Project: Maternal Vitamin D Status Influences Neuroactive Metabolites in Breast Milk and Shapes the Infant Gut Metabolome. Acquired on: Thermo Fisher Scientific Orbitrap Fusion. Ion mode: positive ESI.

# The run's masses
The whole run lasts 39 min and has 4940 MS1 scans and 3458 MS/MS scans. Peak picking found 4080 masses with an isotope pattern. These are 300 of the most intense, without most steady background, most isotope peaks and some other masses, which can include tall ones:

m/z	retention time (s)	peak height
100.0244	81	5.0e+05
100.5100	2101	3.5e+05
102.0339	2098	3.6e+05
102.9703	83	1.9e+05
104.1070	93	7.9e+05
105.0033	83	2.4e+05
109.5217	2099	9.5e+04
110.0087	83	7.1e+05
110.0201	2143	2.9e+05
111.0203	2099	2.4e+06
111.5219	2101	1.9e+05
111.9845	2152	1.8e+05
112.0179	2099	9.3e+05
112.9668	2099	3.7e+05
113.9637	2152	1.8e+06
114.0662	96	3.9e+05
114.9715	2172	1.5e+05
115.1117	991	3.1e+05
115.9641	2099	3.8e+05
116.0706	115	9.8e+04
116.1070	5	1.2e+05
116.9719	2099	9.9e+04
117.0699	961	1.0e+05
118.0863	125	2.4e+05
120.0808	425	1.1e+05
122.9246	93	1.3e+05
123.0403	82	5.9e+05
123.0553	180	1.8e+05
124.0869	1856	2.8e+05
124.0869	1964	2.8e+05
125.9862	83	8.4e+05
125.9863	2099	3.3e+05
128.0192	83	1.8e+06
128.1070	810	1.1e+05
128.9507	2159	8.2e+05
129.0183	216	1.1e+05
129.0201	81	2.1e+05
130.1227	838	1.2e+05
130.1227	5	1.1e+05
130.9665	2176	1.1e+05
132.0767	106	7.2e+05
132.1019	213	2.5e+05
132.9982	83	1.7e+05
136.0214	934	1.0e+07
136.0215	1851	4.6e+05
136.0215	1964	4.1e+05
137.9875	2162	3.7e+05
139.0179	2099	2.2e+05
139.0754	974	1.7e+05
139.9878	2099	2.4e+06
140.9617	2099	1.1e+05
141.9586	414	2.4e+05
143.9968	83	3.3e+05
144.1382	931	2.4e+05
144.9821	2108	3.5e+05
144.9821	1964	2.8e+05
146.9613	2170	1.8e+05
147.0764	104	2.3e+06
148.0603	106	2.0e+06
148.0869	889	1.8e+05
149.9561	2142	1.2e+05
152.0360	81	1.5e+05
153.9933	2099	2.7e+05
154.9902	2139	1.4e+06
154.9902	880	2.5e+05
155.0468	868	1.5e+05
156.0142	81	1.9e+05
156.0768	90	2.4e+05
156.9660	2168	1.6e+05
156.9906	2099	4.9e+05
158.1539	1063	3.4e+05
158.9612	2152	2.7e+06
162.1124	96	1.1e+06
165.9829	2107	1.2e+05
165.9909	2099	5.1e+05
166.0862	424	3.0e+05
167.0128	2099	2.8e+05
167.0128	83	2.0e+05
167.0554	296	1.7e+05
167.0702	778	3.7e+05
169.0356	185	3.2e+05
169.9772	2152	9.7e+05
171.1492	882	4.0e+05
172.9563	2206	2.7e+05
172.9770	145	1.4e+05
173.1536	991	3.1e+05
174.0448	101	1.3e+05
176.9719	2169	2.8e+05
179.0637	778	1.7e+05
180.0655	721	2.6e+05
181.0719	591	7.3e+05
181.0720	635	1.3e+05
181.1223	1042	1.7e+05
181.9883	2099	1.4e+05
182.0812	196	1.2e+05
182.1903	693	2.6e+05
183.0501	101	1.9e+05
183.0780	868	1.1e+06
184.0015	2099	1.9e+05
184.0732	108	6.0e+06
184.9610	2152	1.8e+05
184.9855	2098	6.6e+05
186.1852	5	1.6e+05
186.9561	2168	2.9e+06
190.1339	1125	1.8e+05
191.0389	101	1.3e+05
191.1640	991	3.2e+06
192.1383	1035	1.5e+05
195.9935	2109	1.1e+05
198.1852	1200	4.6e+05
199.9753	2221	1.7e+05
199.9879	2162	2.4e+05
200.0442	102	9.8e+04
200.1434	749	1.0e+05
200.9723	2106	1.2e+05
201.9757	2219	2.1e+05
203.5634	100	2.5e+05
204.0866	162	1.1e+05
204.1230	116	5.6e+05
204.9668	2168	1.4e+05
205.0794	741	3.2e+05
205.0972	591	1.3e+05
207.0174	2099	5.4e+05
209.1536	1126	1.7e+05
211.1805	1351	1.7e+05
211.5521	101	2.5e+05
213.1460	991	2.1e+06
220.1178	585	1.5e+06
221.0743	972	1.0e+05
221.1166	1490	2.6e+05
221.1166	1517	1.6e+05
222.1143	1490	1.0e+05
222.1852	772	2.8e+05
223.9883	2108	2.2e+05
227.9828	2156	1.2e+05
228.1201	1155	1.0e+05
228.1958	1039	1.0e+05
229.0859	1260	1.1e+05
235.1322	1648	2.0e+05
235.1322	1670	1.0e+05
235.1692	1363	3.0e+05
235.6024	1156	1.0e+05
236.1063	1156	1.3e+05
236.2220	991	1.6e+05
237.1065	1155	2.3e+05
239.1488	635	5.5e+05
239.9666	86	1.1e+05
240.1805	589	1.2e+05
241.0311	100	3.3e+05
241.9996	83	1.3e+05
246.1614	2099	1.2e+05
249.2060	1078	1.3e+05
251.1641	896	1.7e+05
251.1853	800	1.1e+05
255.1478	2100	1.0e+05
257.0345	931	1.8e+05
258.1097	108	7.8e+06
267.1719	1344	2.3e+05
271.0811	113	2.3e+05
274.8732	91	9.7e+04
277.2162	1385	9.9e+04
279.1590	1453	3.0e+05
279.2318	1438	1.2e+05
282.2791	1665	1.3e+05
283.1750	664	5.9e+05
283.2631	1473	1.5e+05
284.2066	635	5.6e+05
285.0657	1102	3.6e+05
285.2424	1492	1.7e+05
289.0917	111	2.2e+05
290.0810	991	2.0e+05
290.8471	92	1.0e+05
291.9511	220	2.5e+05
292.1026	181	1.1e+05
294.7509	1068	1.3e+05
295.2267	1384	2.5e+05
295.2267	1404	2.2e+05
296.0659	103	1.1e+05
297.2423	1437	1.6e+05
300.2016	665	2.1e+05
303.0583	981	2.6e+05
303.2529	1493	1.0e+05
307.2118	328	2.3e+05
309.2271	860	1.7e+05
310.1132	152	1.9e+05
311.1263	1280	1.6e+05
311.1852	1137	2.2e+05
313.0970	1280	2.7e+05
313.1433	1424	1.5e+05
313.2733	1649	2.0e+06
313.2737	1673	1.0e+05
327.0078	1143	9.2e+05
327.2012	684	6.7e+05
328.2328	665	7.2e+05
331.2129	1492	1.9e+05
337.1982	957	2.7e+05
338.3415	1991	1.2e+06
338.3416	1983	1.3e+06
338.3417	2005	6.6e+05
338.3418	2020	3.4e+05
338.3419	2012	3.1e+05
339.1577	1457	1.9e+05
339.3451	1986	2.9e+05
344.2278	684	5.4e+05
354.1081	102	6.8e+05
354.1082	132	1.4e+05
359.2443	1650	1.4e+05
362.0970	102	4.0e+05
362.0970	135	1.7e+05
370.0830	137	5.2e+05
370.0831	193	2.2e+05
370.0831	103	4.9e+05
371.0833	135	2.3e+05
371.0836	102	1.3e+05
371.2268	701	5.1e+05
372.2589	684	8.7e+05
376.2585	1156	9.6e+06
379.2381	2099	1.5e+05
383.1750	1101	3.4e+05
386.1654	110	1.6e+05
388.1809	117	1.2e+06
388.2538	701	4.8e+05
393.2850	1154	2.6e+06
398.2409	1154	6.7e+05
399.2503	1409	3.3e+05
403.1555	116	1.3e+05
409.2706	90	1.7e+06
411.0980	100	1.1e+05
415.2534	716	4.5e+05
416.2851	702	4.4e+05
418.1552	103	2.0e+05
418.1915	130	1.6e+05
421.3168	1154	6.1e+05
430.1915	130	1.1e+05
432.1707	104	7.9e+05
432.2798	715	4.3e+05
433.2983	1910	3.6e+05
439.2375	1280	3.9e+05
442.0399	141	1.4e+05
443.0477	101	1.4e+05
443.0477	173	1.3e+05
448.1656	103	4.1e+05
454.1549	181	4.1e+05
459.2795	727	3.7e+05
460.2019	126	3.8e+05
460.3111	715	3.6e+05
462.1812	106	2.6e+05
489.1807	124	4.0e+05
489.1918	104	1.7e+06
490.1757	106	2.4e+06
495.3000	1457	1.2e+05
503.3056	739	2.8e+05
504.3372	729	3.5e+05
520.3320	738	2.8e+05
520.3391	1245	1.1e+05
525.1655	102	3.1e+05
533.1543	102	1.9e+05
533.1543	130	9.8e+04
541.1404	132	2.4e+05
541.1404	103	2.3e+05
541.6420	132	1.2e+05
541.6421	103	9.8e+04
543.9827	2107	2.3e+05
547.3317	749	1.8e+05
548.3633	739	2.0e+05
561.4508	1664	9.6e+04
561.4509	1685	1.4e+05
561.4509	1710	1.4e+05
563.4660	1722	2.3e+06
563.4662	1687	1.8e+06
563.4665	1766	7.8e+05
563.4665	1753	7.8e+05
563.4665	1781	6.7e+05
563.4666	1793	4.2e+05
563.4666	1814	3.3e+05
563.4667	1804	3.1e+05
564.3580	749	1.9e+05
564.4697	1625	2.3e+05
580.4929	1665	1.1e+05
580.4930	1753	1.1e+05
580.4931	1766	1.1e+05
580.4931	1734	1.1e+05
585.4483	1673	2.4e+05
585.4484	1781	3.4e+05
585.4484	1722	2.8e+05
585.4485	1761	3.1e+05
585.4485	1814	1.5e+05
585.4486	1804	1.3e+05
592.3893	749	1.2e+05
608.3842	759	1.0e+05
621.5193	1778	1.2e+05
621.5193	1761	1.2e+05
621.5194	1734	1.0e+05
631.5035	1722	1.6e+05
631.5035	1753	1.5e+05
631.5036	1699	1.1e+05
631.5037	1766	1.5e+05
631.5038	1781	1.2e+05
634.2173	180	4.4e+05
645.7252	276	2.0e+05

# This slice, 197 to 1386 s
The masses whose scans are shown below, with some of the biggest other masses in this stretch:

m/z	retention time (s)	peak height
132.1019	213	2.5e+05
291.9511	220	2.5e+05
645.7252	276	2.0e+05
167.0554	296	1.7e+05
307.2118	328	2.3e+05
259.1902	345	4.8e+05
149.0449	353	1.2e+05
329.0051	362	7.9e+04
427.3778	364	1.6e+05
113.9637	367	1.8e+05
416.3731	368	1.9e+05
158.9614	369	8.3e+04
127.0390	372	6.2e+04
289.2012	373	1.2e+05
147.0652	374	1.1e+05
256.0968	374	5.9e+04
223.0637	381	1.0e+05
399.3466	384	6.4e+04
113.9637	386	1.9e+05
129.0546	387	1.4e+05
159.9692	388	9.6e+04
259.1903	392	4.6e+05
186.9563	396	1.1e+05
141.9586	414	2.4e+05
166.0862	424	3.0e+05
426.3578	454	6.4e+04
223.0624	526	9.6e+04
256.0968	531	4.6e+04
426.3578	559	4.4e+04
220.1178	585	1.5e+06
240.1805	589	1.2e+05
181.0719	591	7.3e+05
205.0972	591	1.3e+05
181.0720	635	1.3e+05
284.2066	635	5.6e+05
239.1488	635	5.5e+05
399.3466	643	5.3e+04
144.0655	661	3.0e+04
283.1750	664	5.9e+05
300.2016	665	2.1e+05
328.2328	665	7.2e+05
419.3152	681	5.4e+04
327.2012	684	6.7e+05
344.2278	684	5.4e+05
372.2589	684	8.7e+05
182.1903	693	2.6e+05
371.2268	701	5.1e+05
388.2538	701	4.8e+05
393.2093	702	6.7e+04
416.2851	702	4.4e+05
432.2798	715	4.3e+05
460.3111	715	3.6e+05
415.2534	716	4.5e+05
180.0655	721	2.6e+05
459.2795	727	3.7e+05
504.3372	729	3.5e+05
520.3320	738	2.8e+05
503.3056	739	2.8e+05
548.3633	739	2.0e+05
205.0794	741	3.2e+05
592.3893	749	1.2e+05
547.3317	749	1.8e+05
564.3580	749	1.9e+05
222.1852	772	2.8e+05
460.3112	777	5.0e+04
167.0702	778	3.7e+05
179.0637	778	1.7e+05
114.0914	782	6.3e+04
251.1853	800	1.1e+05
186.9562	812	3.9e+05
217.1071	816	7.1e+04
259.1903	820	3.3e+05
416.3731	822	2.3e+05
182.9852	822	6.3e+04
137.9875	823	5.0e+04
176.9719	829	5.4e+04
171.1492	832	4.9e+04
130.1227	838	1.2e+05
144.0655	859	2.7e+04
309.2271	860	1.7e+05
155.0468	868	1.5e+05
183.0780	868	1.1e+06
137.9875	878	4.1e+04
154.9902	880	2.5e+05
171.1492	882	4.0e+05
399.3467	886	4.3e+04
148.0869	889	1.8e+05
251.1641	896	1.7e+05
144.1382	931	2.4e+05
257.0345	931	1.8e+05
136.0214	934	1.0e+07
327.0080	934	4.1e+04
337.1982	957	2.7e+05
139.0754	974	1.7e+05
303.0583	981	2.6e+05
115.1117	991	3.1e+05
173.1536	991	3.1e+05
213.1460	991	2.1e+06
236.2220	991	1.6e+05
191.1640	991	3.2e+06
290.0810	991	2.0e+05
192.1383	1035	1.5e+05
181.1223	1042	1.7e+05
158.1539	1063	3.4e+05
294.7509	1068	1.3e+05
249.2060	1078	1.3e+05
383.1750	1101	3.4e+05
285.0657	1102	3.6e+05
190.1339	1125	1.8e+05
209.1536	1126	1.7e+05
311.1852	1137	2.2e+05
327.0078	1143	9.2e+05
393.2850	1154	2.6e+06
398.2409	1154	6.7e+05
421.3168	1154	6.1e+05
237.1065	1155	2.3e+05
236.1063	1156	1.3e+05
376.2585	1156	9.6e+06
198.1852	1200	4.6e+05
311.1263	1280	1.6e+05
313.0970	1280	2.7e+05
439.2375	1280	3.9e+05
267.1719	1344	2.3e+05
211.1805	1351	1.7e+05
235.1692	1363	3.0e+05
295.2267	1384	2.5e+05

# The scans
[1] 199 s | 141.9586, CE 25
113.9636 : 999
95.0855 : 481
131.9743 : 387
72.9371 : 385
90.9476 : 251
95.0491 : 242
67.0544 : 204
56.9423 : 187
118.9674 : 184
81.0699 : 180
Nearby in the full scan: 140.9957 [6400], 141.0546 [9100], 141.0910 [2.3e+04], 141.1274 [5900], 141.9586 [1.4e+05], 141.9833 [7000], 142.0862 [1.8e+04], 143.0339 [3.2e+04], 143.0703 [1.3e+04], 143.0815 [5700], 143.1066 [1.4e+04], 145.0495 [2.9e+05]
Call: Likely inorganic or metal-containing ion. Confidence 0.80.

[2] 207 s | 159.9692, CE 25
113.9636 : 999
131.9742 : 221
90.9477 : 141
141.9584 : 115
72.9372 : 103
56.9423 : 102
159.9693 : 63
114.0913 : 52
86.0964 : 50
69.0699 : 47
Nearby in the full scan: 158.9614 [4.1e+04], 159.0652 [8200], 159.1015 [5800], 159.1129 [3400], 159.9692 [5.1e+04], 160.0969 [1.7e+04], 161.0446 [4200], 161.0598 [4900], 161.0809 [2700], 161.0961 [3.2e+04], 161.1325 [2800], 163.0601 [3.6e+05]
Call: Likely inorganic or metal-containing ion. Confidence 0.80.

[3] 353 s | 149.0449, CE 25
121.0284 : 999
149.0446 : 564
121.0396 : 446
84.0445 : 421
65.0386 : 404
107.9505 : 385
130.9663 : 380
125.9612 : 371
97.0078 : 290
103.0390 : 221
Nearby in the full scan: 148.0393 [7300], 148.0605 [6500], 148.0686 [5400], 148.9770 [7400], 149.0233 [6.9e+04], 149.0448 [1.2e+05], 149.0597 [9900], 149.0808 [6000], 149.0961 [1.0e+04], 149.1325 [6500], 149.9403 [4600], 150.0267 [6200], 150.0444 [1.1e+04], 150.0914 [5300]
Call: Losses from the precursor: CH2O2 to 103.0390. By mass alone: 103.0390 C4H7O3+, 84.0445 C4H6NO+. Possible markers: 84.0445 (glutamate or glutamine fragment).

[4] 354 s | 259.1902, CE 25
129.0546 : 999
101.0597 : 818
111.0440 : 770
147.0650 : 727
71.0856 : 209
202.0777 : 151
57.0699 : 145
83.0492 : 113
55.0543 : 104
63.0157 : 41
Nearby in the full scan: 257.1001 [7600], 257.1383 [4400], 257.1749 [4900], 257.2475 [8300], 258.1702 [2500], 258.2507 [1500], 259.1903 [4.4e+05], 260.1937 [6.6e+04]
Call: Likely Mono(2-ethylhexyl) adipate, CCCCC(CC)COC(=O)CCCCC(=O)O or a close isomer (C14H26O4, [M+H]+). Confidence 0.83. Class: Fatty Acyls.
Peaks: m/z 147.0650 C6H11O4+; m/z 129.0546 C6H9O3+; m/z 111.0440 C6H7O2+; m/z 101.0597 C5H9O2+; m/z 83.0492 C5H7O+; m/z 71.0856 C5H11+; m/z 57.0699 C4H9+; m/z 55.0543 C4H7+
Chance of each structure for C14H26O4 [M+H]+: Mono(2-ethylhexyl) adipate, CCCCC(CC)COC(=O)CCCCC(=O)O: 0.20; Diisobutyl adipate, CC(C)COC(=O)CCCCC(=O)OCC(C)C: 0.04; other: 0.76

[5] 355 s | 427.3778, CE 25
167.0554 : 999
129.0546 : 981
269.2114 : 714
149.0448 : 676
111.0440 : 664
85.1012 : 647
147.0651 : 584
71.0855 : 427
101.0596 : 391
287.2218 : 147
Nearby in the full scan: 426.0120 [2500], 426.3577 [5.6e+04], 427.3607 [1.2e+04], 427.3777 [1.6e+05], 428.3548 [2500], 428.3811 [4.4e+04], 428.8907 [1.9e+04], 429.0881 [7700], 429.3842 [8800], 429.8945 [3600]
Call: C26H51O4+; most likely C26H50O4 as [M+H]+. No structure assigned. Confidence 0.99. Class: Fatty Acyls.
Peaks: m/z 287.2218 C16H31O4+; m/z 269.2114 C16H29O3+; m/z 147.0651 C6H11O4+; m/z 129.0546 C6H9O3+; m/z 111.0440 C6H7O2+; m/z 101.0596 C5H9O2+; m/z 85.1012 C6H13+; m/z 71.0855 C5H11+
Chance of each structure for C26H50O4 [M+H]+: bis(8-methylnonyl) hexanedioate, CC(C)CCCCCCCOC(=O)CCCCC(=O)OCCCCCCCC(C)C: 0.21; didecyl hexanedioate, CCCCCCCCCCOC(=O)CCCCC(=O)OCCCCCCCCCC: 0.05; CC(C)CCCC(C)CCOC(=O)CCCCC(=O)OCCC(C)CCCC(C)C (in silico): 0.04; bis(5-methyl-2-propan-2-ylhexyl) hexanedioate, CC(C)CCC(COC(=O)CCCCC(=O)OCC(CCC(C)C)C(C)C)C(C)C: 0.04; bis(2-ethyloctyl) hexanedioate, CCCCCCC(CC)COC(=O)CCCCC(=O)OCC(CC)CCCCCC: 0.04; other: 0.62

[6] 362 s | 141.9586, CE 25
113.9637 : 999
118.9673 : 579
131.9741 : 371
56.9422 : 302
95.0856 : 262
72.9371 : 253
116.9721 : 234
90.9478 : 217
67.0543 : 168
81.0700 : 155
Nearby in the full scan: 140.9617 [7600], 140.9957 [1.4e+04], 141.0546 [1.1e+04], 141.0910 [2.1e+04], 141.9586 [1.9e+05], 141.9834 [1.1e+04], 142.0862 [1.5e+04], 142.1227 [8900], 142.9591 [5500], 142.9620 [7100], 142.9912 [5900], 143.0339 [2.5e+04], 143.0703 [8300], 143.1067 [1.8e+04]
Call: Likely inorganic or metal-containing ion. Confidence 0.80.

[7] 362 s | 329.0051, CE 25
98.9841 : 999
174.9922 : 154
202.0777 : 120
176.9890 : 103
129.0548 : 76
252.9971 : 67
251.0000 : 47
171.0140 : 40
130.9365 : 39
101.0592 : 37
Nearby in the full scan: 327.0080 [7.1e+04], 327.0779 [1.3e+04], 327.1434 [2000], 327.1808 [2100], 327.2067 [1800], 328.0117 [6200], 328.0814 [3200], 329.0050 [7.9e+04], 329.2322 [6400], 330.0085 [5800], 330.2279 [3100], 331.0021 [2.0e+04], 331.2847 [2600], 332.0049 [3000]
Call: Best ion formula, uncertain: C9H19Cl3O4P+. The selected precursor is its M+2 isotope peak. Confidence 0.76.

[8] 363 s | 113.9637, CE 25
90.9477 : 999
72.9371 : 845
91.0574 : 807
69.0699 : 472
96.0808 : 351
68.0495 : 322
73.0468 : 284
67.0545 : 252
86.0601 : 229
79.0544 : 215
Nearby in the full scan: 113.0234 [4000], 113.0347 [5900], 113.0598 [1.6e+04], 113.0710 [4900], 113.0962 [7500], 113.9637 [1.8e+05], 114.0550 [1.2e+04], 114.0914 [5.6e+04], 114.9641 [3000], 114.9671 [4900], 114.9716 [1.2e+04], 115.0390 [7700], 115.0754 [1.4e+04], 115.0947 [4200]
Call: No annotation.

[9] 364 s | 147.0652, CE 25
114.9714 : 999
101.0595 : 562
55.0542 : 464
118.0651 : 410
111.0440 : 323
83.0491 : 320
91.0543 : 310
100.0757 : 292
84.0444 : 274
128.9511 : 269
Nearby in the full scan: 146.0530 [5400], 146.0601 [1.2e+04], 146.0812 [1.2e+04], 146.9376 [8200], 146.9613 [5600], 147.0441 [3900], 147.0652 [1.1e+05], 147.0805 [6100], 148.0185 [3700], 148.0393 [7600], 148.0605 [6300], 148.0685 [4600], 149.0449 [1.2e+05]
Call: Composition C6H11O4+; not identified further. Some main peaks are unassigned, so the spectrum may be mixed.

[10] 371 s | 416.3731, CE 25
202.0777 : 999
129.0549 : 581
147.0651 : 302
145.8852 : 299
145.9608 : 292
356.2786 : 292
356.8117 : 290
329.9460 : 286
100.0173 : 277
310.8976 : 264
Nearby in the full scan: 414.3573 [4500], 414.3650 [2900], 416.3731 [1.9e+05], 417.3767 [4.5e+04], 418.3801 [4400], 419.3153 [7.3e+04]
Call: Best ion formula, uncertain: C24H50NO4+.

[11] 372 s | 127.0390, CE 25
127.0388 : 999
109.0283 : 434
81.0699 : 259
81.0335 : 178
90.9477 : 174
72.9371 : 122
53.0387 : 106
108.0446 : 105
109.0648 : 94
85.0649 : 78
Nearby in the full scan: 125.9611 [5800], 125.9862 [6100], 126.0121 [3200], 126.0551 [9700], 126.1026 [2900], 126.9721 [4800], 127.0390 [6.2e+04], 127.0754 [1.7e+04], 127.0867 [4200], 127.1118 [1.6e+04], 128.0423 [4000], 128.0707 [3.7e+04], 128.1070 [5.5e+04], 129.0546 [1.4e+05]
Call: Composition C6H7O3+; not identified further. This scan alone may not settle the call.

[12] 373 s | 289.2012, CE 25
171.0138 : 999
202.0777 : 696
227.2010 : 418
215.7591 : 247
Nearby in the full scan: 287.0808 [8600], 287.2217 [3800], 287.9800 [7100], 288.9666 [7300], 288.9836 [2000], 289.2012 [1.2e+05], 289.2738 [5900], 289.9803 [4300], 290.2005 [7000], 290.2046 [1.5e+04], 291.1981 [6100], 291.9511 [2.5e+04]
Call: Best ion formula, uncertain: C15H29O5+. Some main peaks are unassigned, so the spectrum may be mixed.

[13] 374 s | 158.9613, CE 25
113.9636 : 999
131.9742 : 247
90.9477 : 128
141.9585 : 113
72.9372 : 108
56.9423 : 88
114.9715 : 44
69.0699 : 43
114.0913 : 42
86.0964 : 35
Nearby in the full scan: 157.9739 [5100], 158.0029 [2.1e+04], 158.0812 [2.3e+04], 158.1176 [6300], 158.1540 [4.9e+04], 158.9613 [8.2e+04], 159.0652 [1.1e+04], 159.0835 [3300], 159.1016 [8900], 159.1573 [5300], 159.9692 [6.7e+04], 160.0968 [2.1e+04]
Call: Likely salt cluster ion. Confidence 0.80.

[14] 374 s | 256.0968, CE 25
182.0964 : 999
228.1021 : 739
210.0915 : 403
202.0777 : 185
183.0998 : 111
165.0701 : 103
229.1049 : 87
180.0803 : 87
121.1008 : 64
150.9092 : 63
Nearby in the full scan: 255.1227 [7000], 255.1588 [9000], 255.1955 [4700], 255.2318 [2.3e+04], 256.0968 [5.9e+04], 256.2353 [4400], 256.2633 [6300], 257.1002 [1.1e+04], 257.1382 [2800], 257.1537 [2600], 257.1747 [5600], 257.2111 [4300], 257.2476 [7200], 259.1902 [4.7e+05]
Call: C15H14NO3+; most likely C15H13NO3 as [M+H]+. No structure assigned. Confidence 0.78.
Peaks: m/z 228.1021 C14H14NO2+ loss of CO; m/z 210.0915 C14H12NO+ loss of CH2O2; m/z 182.0964 C13H12N+ loss of C2H2O3; m/z 180.0803 C13H10N+ loss of C2H4O3; m/z 165.0701 C13H9+ loss of C2H5NO3
Chance of each structure for C15H13NO3 [M+H]+: O=Cc1ccc2n1C(Cc1ccccc1)C(=O)OC2: 0.18; other: 0.82

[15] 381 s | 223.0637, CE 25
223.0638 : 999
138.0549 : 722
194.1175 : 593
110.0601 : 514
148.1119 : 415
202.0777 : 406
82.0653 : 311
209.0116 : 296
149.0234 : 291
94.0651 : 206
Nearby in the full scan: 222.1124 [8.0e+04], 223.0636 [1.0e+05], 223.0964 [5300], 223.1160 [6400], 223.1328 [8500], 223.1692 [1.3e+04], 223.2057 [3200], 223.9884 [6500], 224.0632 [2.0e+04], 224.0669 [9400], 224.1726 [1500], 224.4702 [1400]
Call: By mass alone: 110.0601 C6H8NO+, 94.0651 C6H8N+, 82.0653 C5H8N+.

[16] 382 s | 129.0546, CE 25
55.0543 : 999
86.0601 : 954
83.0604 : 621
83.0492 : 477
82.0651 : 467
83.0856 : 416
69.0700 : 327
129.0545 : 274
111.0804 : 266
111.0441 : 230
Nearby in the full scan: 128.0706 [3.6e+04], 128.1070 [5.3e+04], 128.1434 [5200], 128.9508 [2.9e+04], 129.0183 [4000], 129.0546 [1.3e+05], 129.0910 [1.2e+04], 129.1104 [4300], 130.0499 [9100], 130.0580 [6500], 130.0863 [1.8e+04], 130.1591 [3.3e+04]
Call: Composition C6H9O3+; not identified further. May be an in-source fragment.

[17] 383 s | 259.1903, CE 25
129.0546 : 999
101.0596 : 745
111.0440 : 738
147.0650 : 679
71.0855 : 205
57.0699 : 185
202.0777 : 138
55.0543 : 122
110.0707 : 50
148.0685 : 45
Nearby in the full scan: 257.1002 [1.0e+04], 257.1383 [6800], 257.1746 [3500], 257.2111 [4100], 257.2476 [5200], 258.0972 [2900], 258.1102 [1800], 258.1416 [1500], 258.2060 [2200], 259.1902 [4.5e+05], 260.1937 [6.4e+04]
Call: Likely Mono(2-ethylhexyl) adipate, CCCCC(CC)COC(=O)CCCCC(=O)O or a close isomer (C14H26O4, [M+H]+). Confidence 0.82. Class: Fatty Acyls.
Peaks: m/z 147.0650 C6H11O4+; m/z 129.0546 C6H9O3+; m/z 111.0440 C6H7O2+; m/z 101.0596 C5H9O2+; m/z 71.0855 C5H11+; m/z 57.0699 C4H9+; m/z 55.0543 C4H7+
Chance of each structure for C14H26O4 [M+H]+: Mono(2-ethylhexyl) adipate, CCCCC(CC)COC(=O)CCCCC(=O)O: 0.20; Diisobutyl adipate, CC(C)COC(=O)CCCCC(=O)OCC(C)C: 0.04; other: 0.76

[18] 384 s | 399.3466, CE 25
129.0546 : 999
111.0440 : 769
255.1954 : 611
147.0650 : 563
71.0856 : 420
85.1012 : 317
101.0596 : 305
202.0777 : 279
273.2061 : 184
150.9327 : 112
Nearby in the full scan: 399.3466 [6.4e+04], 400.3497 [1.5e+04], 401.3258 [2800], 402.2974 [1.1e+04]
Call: C24H47O4+; most likely C24H46O4 as [M+H]+. No structure assigned. Confidence 0.97. Class: Fatty Acyls.
Peaks: m/z 273.2061 C15H29O4+; m/z 255.1954 C15H27O3+; m/z 147.0650 C6H11O4+; m/z 129.0546 C6H9O3+; m/z 111.0440 C6H7O2+; m/z 101.0596 C5H9O2+; m/z 85.1012 C6H13+; m/z 71.0856 C5H11+
Chance of each structure for C24H46O4 [M+H]+: bis(7-methyloctyl) hexanedioate, CC(C)CCCCCCOC(=O)CCCCC(=O)OCCCCCCC(C)C: 0.21; bis(3,5,5-trimethylhexyl) hexanedioate, CC(CCOC(=O)CCCCC(=O)OCCC(C)CC(C)(C)C)CC(C)(C)C: 0.05; other: 0.74

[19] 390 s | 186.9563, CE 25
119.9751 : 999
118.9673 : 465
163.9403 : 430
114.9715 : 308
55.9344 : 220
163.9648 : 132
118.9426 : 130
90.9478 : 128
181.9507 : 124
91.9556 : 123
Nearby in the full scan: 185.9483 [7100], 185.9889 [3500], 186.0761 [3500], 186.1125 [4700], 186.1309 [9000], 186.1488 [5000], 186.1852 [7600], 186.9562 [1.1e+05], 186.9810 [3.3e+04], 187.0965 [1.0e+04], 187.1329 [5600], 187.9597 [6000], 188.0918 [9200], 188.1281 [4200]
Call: Likely inorganic or metal-containing ion. Confidence 0.80.

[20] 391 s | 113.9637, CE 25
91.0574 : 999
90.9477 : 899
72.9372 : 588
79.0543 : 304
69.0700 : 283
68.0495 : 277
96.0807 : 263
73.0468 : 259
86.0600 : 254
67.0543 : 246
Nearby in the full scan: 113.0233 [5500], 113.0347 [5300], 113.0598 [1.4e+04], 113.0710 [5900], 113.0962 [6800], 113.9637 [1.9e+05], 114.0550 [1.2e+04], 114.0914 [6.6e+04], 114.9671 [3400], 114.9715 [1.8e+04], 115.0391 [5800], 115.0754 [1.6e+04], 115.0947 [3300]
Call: No annotation.

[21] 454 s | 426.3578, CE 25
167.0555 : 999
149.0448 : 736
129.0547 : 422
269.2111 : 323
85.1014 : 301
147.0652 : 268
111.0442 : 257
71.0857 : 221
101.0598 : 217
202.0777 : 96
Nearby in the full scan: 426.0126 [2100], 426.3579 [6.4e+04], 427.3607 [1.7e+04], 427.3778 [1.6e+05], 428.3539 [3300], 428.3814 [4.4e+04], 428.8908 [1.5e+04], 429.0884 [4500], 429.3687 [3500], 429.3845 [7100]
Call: Likely siloxane background ion. Confidence 0.95.

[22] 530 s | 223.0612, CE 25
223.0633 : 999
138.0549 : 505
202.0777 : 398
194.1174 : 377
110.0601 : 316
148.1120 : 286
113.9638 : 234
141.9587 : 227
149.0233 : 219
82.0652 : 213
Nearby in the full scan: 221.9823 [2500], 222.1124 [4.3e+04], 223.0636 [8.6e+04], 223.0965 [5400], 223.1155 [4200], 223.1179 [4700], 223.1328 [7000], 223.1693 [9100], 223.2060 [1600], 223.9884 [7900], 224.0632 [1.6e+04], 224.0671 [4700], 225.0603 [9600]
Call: By mass alone: 82.0652 C5H8N+.

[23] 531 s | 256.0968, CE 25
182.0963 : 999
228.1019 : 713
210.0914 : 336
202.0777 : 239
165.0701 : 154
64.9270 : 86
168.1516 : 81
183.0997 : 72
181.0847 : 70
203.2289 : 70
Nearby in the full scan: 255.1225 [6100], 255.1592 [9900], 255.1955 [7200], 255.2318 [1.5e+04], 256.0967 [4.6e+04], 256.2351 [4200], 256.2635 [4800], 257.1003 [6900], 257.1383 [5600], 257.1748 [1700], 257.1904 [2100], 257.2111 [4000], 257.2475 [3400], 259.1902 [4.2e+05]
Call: C15H14NO3+; most likely C15H13NO3 as [M+H]+. No structure assigned. Confidence 0.77.
Peaks: m/z 228.1019 C14H14NO2+ loss of CO; m/z 210.0914 C14H12NO+ loss of CH2O2; m/z 182.0963 C13H12N+ loss of C2H2O3; m/z 165.0701 C13H9+ loss of C2H5NO3
Chance of each structure for C15H13NO3 [M+H]+: O=Cc1ccc2n1C(Cc1ccccc1)C(=O)OC2: 0.16; other: 0.84

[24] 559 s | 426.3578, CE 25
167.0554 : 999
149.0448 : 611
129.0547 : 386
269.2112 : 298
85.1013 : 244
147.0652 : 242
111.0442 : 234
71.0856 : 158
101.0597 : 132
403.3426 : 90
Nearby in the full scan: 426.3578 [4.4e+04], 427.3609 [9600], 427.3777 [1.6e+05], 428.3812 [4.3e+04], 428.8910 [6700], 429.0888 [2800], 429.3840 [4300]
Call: Likely siloxane background ion. Confidence 0.95.

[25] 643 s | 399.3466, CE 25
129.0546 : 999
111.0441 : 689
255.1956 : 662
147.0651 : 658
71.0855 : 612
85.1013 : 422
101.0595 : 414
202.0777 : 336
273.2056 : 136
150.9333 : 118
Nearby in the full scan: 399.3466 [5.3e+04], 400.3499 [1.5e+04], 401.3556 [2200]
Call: C24H47O4+; most likely C24H46O4 as [M+H]+. No structure assigned. Confidence 0.99. Class: Fatty Acyls.
Peaks: m/z 273.2056 C15H29O4+; m/z 255.1956 C15H27O3+; m/z 147.0651 C6H11O4+; m/z 129.0546 C6H9O3+; m/z 111.0441 C6H7O2+; m/z 101.0595 C5H9O2+; m/z 85.1013 C6H13+; m/z 71.0855 C5H11+
Chance of each structure for C24H46O4 [M+H]+: bis(7-methyloctyl) hexanedioate, CC(C)CCCCCCOC(=O)CCCCC(=O)OCCCCCCC(C)C: 0.21; bis(3,5,5-trimethylhexyl) hexanedioate, CC(CCOC(=O)CCCCC(=O)OCCC(C)CC(C)(C)C)CC(C)(C)C: 0.05; other: 0.74

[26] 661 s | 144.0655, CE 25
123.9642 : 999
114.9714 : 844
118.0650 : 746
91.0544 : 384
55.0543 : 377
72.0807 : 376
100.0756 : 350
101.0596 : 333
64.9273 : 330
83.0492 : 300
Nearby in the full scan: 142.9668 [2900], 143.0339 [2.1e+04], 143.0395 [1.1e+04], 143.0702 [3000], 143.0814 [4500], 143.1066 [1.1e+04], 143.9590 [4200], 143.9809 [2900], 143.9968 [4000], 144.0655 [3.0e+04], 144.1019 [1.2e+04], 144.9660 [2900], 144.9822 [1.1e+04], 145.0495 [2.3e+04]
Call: Losses from the precursor: HNCO to 101.0596, CO2 to 100.0756. By mass alone: 101.0596 C5H9O2+, 100.0756 C5H10NO+, 91.0544 C7H7+, 83.0492 C5H7O+, 72.0807 C4H10N+, 55.0543 C4H7+. Possible markers: 91.0544 (benzyl or tropylium). The spectrum may be mixed.

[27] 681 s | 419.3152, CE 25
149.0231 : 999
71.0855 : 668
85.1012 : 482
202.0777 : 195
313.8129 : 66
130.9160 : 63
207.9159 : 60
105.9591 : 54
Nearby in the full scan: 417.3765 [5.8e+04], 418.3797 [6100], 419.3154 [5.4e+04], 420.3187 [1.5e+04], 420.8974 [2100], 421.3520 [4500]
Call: Likely Diisononyl phthalate, CC(C)CCCCCCOC(=O)c1ccccc1C(=O)OCCCCCCC(C)C or a close isomer (C26H42O4, [M+H]+). Confidence 0.83. Class: Benzene and substituted derivatives.
Peaks: m/z 149.0231 C8H5O3+; m/z 85.1012 C6H13+; m/z 71.0855 C5H11+
Chance of each structure for C26H42O4 [M+H]+: Diisononyl phthalate, CC(C)CCCCCCOC(=O)c1ccccc1C(=O)OCCCCCCC(C)C: 0.21; Bis(3,5,5-trimethylhexyl) phthalate, CC(CCOC(=O)c1ccccc1C(=O)OCCC(C)CC(C)(C)C)CC(C)(C)C: 0.09; bis(2,4-dimethylheptyl) benzene-1,2-dicarboxylate, CCCC(C)CC(C)COC(=O)c1ccccc1C(=O)OCC(C)CC(C)CCC: 0.05; Dinonyl phthalate, CCCCCCCCCOC(=O)c1ccccc1C(=O)OCCCCCCCCC: 0.04; other: 0.61

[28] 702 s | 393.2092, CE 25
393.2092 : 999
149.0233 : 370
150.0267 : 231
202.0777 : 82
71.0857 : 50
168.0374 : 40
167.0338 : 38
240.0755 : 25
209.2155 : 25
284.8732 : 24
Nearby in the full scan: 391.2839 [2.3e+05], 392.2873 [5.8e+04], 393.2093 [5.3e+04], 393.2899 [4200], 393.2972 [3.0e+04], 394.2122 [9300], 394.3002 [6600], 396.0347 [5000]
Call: [M+Na]+ of C16H34O9, probably Octaethylene glycol, OCCOCCOCCOCCOCCOCCOCCOCCO. This ion alone may not settle the call. Confidence 0.72.
Peaks: m/z 393.2092 C16H34NaO9+ (precursor); m/z 167.0338 C8H7O4+; m/z 149.0233 C8H5O3+; m/z 71.0857 C5H11+

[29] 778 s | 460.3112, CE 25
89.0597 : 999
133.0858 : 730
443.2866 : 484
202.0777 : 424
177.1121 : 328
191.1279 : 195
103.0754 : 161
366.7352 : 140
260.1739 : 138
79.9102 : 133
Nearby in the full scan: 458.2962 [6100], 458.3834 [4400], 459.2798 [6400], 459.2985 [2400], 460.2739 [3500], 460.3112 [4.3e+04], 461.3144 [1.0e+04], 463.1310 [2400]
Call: By mass alone: 133.0858 C6H13O3+, 103.0754 C5H11O2+, 89.0597 C4H9O2+. Possible markers: 133.0858 (polyethylene glycol unit), 89.0597 (polyethylene glycol unit).

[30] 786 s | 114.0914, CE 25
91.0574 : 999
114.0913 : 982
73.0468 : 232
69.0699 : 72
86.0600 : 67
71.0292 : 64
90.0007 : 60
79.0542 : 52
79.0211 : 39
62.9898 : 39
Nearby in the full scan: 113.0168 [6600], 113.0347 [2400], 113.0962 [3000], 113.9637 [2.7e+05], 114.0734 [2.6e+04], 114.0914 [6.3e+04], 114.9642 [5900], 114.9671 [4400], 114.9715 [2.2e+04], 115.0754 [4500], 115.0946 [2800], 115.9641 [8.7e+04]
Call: Composition C6H12NO+; not identified further. Some main peaks are unassigned, so the spectrum may be mixed. The spectrum may be mixed.

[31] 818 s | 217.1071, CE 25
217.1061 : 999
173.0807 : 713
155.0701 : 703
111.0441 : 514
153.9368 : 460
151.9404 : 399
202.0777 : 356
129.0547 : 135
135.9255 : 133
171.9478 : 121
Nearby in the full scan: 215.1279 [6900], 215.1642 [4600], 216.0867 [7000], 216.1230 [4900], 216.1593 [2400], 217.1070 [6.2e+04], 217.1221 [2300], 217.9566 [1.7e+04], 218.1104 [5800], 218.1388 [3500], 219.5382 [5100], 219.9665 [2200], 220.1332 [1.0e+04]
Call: Tentatively Lactone G (AA-DEG), O=C1CCCCC(=O)OCCOCCO1 (C10H16O5, [M+H]+). Confidence 0.62.
Peaks: m/z 217.1061 C10H17O5+ (precursor); m/z 173.0807 C8H13O4+ loss of C2H4O; m/z 155.0701 C8H11O3+ loss of C2H6O2; m/z 129.0547 C6H9O3+ loss of C4H8O2; m/z 111.0441 C6H7O2+
Chance of each structure for C10H16O5 [M+H]+: Lactone G (AA-DEG), O=C1CCCCC(=O)OCCOCCO1: 0.62; other: 0.38

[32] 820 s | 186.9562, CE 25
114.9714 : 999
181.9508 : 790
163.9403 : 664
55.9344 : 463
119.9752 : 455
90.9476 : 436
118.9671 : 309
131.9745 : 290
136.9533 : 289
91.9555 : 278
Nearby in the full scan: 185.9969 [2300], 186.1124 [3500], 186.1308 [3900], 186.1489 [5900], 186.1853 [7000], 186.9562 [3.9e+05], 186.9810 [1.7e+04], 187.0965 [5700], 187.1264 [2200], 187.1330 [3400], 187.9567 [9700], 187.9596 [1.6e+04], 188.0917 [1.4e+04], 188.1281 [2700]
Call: Likely inorganic or metal-containing ion. Confidence 0.80.

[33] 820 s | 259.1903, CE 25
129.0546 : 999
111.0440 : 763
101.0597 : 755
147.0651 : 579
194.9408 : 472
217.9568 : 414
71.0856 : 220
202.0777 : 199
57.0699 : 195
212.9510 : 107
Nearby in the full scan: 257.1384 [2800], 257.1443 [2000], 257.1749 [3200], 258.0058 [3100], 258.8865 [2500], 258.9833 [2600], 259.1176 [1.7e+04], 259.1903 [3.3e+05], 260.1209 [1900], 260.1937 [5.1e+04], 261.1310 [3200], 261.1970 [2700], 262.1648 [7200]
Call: Likely Mono(2-ethylhexyl) adipate, CCCCC(CC)COC(=O)CCCCC(=O)O or a close isomer (C14H26O4, [M+H]+). Confidence 0.79. Class: Fatty Acyls.
Peaks: m/z 147.0651 C6H11O4+; m/z 129.0546 C6H9O3+; m/z 111.0440 C6H7O2+; m/z 101.0597 C5H9O2+; m/z 71.0856 C5H11+; m/z 57.0699 C4H9+
Chance of each structure for C14H26O4 [M+H]+: Mono(2-ethylhexyl) adipate, CCCCC(CC)COC(=O)CCCCC(=O)O: 0.19; Diisobutyl adipate, CC(C)COC(=O)CCCCC(=O)OCC(C)C: 0.04; other: 0.77

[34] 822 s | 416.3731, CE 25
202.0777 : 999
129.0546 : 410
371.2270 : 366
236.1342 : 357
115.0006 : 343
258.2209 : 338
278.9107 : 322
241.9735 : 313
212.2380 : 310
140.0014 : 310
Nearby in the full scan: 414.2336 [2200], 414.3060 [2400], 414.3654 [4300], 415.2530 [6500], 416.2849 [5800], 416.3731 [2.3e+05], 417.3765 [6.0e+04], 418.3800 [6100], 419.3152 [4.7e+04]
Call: Best ion formula, uncertain: C24H50NO4+. Some main peaks are unassigned, so the spectrum may be mixed.

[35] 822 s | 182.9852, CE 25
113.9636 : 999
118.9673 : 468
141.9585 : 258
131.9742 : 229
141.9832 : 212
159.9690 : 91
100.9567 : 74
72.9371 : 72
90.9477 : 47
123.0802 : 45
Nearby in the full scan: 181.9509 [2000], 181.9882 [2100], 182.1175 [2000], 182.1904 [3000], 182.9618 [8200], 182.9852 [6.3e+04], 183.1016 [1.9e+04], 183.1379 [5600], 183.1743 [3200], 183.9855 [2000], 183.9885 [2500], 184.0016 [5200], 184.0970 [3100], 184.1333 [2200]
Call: Likely inorganic or metal-containing ion. Confidence 0.80.

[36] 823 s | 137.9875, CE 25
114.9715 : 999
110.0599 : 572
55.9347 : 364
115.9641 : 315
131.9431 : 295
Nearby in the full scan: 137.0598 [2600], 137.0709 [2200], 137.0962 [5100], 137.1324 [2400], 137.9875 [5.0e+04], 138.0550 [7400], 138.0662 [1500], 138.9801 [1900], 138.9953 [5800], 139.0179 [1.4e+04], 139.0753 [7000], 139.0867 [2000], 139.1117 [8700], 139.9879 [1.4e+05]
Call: Likely inorganic or metal-containing ion. Confidence 0.80.

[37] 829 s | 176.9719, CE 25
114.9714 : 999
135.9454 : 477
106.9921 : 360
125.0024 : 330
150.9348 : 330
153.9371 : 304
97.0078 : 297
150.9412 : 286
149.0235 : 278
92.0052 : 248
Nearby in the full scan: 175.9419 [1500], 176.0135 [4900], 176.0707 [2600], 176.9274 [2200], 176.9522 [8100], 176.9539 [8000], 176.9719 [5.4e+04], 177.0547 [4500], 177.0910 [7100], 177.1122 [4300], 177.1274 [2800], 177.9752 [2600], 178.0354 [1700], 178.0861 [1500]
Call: Likely inorganic or metal-containing ion. Confidence 0.80.

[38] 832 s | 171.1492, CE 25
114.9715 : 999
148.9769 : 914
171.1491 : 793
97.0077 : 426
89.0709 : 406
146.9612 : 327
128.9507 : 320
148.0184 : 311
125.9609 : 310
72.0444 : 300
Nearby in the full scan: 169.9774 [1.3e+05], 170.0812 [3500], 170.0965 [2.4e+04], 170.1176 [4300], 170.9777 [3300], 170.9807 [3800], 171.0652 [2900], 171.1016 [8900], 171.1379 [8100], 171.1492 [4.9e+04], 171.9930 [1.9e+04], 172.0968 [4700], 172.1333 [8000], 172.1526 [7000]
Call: Best ion formula, uncertain: C9H19N2O+. Some main peaks are unassigned, so the spectrum may be mixed.

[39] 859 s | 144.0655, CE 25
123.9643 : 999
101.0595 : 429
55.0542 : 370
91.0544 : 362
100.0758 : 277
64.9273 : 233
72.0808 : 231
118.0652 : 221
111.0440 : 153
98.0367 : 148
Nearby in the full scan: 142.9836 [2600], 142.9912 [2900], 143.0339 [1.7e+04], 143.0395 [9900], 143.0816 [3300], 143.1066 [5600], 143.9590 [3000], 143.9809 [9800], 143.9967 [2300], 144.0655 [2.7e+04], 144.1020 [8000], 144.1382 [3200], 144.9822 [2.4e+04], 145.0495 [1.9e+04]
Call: Losses from the precursor: HNCO to 101.0595. By mass alone: 111.0440 C6H7O2+, 101.0595 C5H9O2+, 100.0758 C5H10NO+, 91.0544 C7H7+, 72.0808 C4H10N+, 55.0542 C4H7+. Possible markers: 91.0544 (benzyl or tropylium). The spectrum may be mixed.

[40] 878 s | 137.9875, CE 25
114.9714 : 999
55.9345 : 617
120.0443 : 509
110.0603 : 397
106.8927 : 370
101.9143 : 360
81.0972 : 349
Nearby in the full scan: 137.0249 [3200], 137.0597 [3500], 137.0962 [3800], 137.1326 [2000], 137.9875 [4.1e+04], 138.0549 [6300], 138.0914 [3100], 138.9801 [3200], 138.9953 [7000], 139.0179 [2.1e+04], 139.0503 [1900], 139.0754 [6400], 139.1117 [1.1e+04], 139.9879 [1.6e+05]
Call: Likely inorganic or metal-containing ion. Confidence 0.80.

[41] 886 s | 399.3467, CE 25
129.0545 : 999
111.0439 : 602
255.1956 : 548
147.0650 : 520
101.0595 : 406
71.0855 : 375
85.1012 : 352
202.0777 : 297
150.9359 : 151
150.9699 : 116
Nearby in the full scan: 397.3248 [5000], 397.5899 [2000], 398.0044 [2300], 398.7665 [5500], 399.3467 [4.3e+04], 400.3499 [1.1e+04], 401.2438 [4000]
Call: C24H47O4+; most likely C24H46O4 as [M+H]+. No structure assigned. Confidence 0.98. Class: Fatty Acyls.
Peaks: m/z 255.1956 C15H27O3+; m/z 147.0650 C6H11O4+; m/z 129.0545 C6H9O3+; m/z 111.0439 C6H7O2+; m/z 101.0595 C5H9O2+; m/z 85.1012 C6H13+; m/z 71.0855 C5H11+
Chance of each structure for C24H46O4 [M+H]+: bis(7-methyloctyl) hexanedioate, CC(C)CCCCCCOC(=O)CCCCC(=O)OCCCCCCC(C)C: 0.21; bis(3,5,5-trimethylhexyl) hexanedioate, CC(CCOC(=O)CCCCC(=O)OCCC(C)CC(C)(C)C)CC(C)(C)C: 0.05; other: 0.74

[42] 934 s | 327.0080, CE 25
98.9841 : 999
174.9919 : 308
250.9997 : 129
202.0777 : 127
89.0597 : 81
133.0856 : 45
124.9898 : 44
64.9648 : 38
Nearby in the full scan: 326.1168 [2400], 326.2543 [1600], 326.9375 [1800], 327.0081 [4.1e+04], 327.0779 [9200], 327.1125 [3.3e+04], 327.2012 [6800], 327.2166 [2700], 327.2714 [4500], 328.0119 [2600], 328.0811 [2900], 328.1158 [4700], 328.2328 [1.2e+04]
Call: Best ion formula, uncertain: C9H19Cl3O4P+. Confidence 0.80. The spectrum may be mixed.
Chance of each structure for C9H18Cl3O4P [M+H]+: Tris(2-chloropropyl) phosphate, CC(Cl)COP(=O)(OCC(C)Cl)OCC(C)Cl: 0.19; Tris(1-chloro-2-propyl)phosphate, CC(CCl)OP(=O)(OC(C)CCl)OC(C)CCl: 0.17; bis(1-chloropropan-2-yl) 2-chloropropyl phosphate, CC(Cl)COP(=O)(OC(C)CCl)OC(C)CCl: 0.06; 1-chloropropan-2-yl bis(2-chloropropyl) phosphate, CC(Cl)COP(=O)(OCC(C)Cl)OC(C)CCl: 0.04; Tris(3-chloropropyl) phosphate, O=P(OCCCCl)(OCCCCl)OCCCCl: 0.04; other: 0.50

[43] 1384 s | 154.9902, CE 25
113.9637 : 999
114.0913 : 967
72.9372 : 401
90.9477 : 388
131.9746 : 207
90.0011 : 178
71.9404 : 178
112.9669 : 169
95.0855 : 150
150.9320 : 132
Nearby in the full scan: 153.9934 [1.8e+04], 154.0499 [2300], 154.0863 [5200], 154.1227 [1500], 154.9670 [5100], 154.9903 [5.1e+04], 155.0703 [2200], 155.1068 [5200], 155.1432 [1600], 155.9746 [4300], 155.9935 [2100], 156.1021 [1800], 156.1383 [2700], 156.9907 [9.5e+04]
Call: Not annotated.

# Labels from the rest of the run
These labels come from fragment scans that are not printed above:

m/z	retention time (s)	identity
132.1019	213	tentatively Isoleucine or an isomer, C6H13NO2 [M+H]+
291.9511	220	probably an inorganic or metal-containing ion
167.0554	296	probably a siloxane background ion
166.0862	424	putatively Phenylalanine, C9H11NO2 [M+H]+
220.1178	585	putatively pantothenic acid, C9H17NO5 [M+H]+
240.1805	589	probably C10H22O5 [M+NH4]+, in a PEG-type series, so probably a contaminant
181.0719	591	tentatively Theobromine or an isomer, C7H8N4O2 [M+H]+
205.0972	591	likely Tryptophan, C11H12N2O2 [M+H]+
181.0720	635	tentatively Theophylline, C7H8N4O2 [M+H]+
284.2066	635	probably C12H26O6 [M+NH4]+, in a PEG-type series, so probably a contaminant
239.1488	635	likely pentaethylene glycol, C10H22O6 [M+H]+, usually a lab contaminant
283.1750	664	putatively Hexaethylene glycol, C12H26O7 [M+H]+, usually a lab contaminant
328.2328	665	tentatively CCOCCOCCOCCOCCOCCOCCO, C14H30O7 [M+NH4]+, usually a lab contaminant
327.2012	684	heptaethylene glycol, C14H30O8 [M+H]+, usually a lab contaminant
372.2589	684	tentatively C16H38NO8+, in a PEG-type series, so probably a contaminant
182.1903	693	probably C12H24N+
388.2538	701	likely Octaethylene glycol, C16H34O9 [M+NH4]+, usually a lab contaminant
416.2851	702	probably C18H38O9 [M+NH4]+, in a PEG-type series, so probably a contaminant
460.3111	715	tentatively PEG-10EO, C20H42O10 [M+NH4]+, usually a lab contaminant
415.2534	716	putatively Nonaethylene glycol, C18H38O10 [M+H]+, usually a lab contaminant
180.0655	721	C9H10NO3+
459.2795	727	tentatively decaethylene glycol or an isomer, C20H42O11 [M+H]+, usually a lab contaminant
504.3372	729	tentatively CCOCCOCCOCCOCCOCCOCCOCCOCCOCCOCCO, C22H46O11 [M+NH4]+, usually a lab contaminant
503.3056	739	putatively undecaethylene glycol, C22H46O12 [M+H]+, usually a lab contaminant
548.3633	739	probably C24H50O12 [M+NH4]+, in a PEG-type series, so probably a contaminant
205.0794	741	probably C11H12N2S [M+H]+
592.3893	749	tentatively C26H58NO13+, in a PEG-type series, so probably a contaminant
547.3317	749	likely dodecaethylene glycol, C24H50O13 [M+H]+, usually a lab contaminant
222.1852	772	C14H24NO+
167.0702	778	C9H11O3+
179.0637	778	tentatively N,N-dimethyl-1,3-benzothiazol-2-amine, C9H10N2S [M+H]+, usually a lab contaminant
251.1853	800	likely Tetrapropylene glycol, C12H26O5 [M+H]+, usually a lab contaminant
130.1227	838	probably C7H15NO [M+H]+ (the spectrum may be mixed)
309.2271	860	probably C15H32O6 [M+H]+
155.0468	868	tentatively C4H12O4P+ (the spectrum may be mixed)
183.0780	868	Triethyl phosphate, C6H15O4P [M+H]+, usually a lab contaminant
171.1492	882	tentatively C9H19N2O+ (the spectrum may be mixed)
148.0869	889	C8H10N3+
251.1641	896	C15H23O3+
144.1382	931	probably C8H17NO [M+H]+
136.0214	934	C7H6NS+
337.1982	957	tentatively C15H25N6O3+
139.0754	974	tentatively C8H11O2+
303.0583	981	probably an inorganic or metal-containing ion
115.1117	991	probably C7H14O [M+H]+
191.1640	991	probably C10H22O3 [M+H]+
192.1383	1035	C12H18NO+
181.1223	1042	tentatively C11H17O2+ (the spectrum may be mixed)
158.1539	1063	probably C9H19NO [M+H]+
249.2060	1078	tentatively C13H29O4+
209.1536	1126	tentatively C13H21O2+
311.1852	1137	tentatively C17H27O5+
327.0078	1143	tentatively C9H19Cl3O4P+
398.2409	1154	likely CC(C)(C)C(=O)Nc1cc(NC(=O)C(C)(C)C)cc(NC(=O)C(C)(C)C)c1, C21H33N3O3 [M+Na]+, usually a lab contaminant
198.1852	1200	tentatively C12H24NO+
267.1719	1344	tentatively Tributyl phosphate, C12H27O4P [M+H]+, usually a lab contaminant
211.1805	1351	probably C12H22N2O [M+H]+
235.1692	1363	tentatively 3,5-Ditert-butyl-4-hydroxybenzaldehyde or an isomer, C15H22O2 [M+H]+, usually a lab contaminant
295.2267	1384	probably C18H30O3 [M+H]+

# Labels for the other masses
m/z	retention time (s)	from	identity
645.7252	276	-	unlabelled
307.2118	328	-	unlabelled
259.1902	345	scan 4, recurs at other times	likely Mono(2-ethylhexyl) adipate or an isomer, C14H26O4 [M+H]+, usually a lab contaminant (perhaps background, or a peak's tail)
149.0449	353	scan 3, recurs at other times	unlabelled (perhaps background, or a peak's tail)
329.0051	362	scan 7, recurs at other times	perhaps an isotope peak of C9H19Cl3O4P+ (perhaps background, or a peak's tail)
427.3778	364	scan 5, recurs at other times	probably C26H50O4 [M+H]+ (perhaps background, or a peak's tail)
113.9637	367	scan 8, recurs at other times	unlabelled (perhaps background, or a peak's tail)
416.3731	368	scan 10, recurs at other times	tentatively C24H50NO4+ (perhaps background, or a peak's tail)
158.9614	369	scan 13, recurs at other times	probably a salt cluster ion (perhaps background, or a peak's tail)
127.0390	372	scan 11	probably C6H7O3+
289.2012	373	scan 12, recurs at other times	tentatively C15H29O5+ (the spectrum may be mixed) (perhaps background, or a peak's tail)
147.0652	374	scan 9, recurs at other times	probably C6H11O4+ (the spectrum may be mixed) (perhaps background, or a peak's tail)
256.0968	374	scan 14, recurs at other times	probably C15H13NO3 [M+H]+ (perhaps background, or a peak's tail)
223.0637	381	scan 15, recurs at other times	unlabelled (perhaps background, or a peak's tail)
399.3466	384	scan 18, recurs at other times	probably C24H46O4 [M+H]+ (perhaps background, or a peak's tail)
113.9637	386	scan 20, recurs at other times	unlabelled (perhaps background, or a peak's tail)
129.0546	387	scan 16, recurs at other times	probably C6H9O3+ (perhaps background, or a peak's tail)
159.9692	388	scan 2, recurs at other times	probably an inorganic or metal-containing ion (perhaps background, or a peak's tail)
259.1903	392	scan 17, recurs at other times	likely Mono(2-ethylhexyl) adipate or an isomer, C14H26O4 [M+H]+, usually a lab contaminant (perhaps background, or a peak's tail)
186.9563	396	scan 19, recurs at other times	probably an inorganic or metal-containing ion (perhaps background, or a peak's tail)
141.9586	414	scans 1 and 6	probably an inorganic or metal-containing ion
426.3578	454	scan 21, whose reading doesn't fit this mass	unlabelled
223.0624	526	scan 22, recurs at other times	unlabelled (perhaps background, or a peak's tail)
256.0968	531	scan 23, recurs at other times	probably C15H13NO3 [M+H]+ (perhaps background, or a peak's tail)
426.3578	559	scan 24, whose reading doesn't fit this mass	unlabelled
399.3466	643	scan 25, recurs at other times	probably C24H46O4 [M+H]+ (perhaps background, or a peak's tail)
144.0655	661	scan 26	unlabelled
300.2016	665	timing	probably [M+NH4]+ of the molecule that gives 283.1750 (putatively Hexaethylene glycol), usually a lab contaminant
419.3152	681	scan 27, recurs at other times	likely Diisononyl phthalate or an isomer, C26H42O4 [M+H]+, usually a lab contaminant (perhaps background, or a peak's tail)
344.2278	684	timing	probably [M+NH4]+ of the molecule that gives 327.2012 (heptaethylene glycol), usually a lab contaminant
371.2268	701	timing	probably [M+H]+ of the molecule that gives 388.2538 (likely Octaethylene glycol), usually a lab contaminant
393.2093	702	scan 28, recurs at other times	likely Octaethylene glycol, C16H34O9 [M+Na]+, usually a lab contaminant (perhaps background, or a peak's tail)
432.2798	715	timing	probably [M+NH4]+ of the molecule that gives 415.2534 (putatively Nonaethylene glycol), usually a lab contaminant
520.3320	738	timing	probably [M+NH4]+ of the molecule that gives 503.3056 (putatively undecaethylene glycol), usually a lab contaminant
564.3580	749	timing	probably [M+NH4]+ of the molecule that gives 547.3317 (likely dodecaethylene glycol), usually a lab contaminant
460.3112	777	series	probably an ethoxylated polymer, in a series with steps of C2H4O
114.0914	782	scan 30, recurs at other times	probably C6H12NO+ (the spectrum may be mixed) (perhaps background, or a peak's tail)
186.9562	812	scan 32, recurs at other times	probably an inorganic or metal-containing ion (perhaps background, or a peak's tail)
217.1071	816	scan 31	tentatively Lactone G (AA-DEG), C10H16O5 [M+H]+, usually a lab contaminant
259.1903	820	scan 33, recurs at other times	likely Mono(2-ethylhexyl) adipate or an isomer, C14H26O4 [M+H]+, usually a lab contaminant (perhaps background, or a peak's tail)
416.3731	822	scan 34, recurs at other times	tentatively C24H50NO4+ (the spectrum may be mixed) (perhaps background, or a peak's tail)
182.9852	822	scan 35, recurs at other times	probably an inorganic or metal-containing ion (perhaps background, or a peak's tail)
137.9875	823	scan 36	probably an inorganic or metal-containing ion
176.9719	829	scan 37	probably an inorganic or metal-containing ion
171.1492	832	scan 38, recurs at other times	tentatively C9H19N2O+ (the spectrum may be mixed) (perhaps background, or a peak's tail)
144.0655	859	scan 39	unlabelled
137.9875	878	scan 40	probably an inorganic or metal-containing ion
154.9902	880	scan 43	unlabelled
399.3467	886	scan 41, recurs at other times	probably C24H46O4 [M+H]+ (perhaps background, or a peak's tail)
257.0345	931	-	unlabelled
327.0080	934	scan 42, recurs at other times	tentatively C9H19Cl3O4P+ (the spectrum may be mixed) (perhaps background, or a peak's tail)
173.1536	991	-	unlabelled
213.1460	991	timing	probably [M+Na]+ of the molecule that gives 191.1640 (C10H22O3)
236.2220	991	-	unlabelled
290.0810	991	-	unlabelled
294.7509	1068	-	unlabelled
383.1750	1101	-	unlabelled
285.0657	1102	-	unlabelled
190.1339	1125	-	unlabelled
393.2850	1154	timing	probably [M+NH4]+ of the molecule that gives 398.2409 (C21H33N3O3), usually a lab contaminant
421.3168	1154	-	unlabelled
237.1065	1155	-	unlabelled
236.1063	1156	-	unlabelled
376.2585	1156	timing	probably [M+H]+ of the molecule that gives 398.2409 (C21H33N3O3), usually a lab contaminant
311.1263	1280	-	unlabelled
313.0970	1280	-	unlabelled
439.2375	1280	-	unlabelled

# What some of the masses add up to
- At 664 s, 2 masses probably come from one molecule, putatively Hexaethylene glycol (C12H26O7), usually a lab contaminant: 283.1750 [M+H]+ and 300.2016 [M+NH4]+.
- At 684 s, 2 masses probably come from one molecule, heptaethylene glycol (C14H30O8), usually a lab contaminant: 327.2012 [M+H]+ and 344.2278 [M+NH4]+.
- At 701 s, 2 masses probably come from one molecule, likely Octaethylene glycol (C16H34O9), usually a lab contaminant: 388.2538 [M+NH4]+ and 371.2268 [M+H]+.
- At 716 s, 2 masses probably come from one molecule, putatively Nonaethylene glycol (C18H38O10), usually a lab contaminant: 415.2534 [M+H]+ and 432.2798 [M+NH4]+.
- At 739 s, 2 masses probably come from one molecule, putatively undecaethylene glycol (C22H46O12), usually a lab contaminant: 503.3056 [M+H]+ and 520.3320 [M+NH4]+.
- At 749 s, 2 masses probably come from one molecule, likely dodecaethylene glycol (C24H50O13), usually a lab contaminant: 547.3317 [M+H]+ and 564.3580 [M+NH4]+.
- At 991 s, 2 masses probably come from one molecule, C10H22O3: 191.1640 [M+H]+ and 213.1460 [M+Na]+.
- At 1154 s, 3 masses probably come from one molecule, likely CC(C)(C)C(=O)Nc1cc(NC(=O)C(C)(C)C)cc(NC(=O)C(C)(C)C)c1 (C21H33N3O3), usually a lab contaminant: 398.2409 [M+Na]+, 376.2585 [M+H]+ and 393.2850 [M+NH4]+.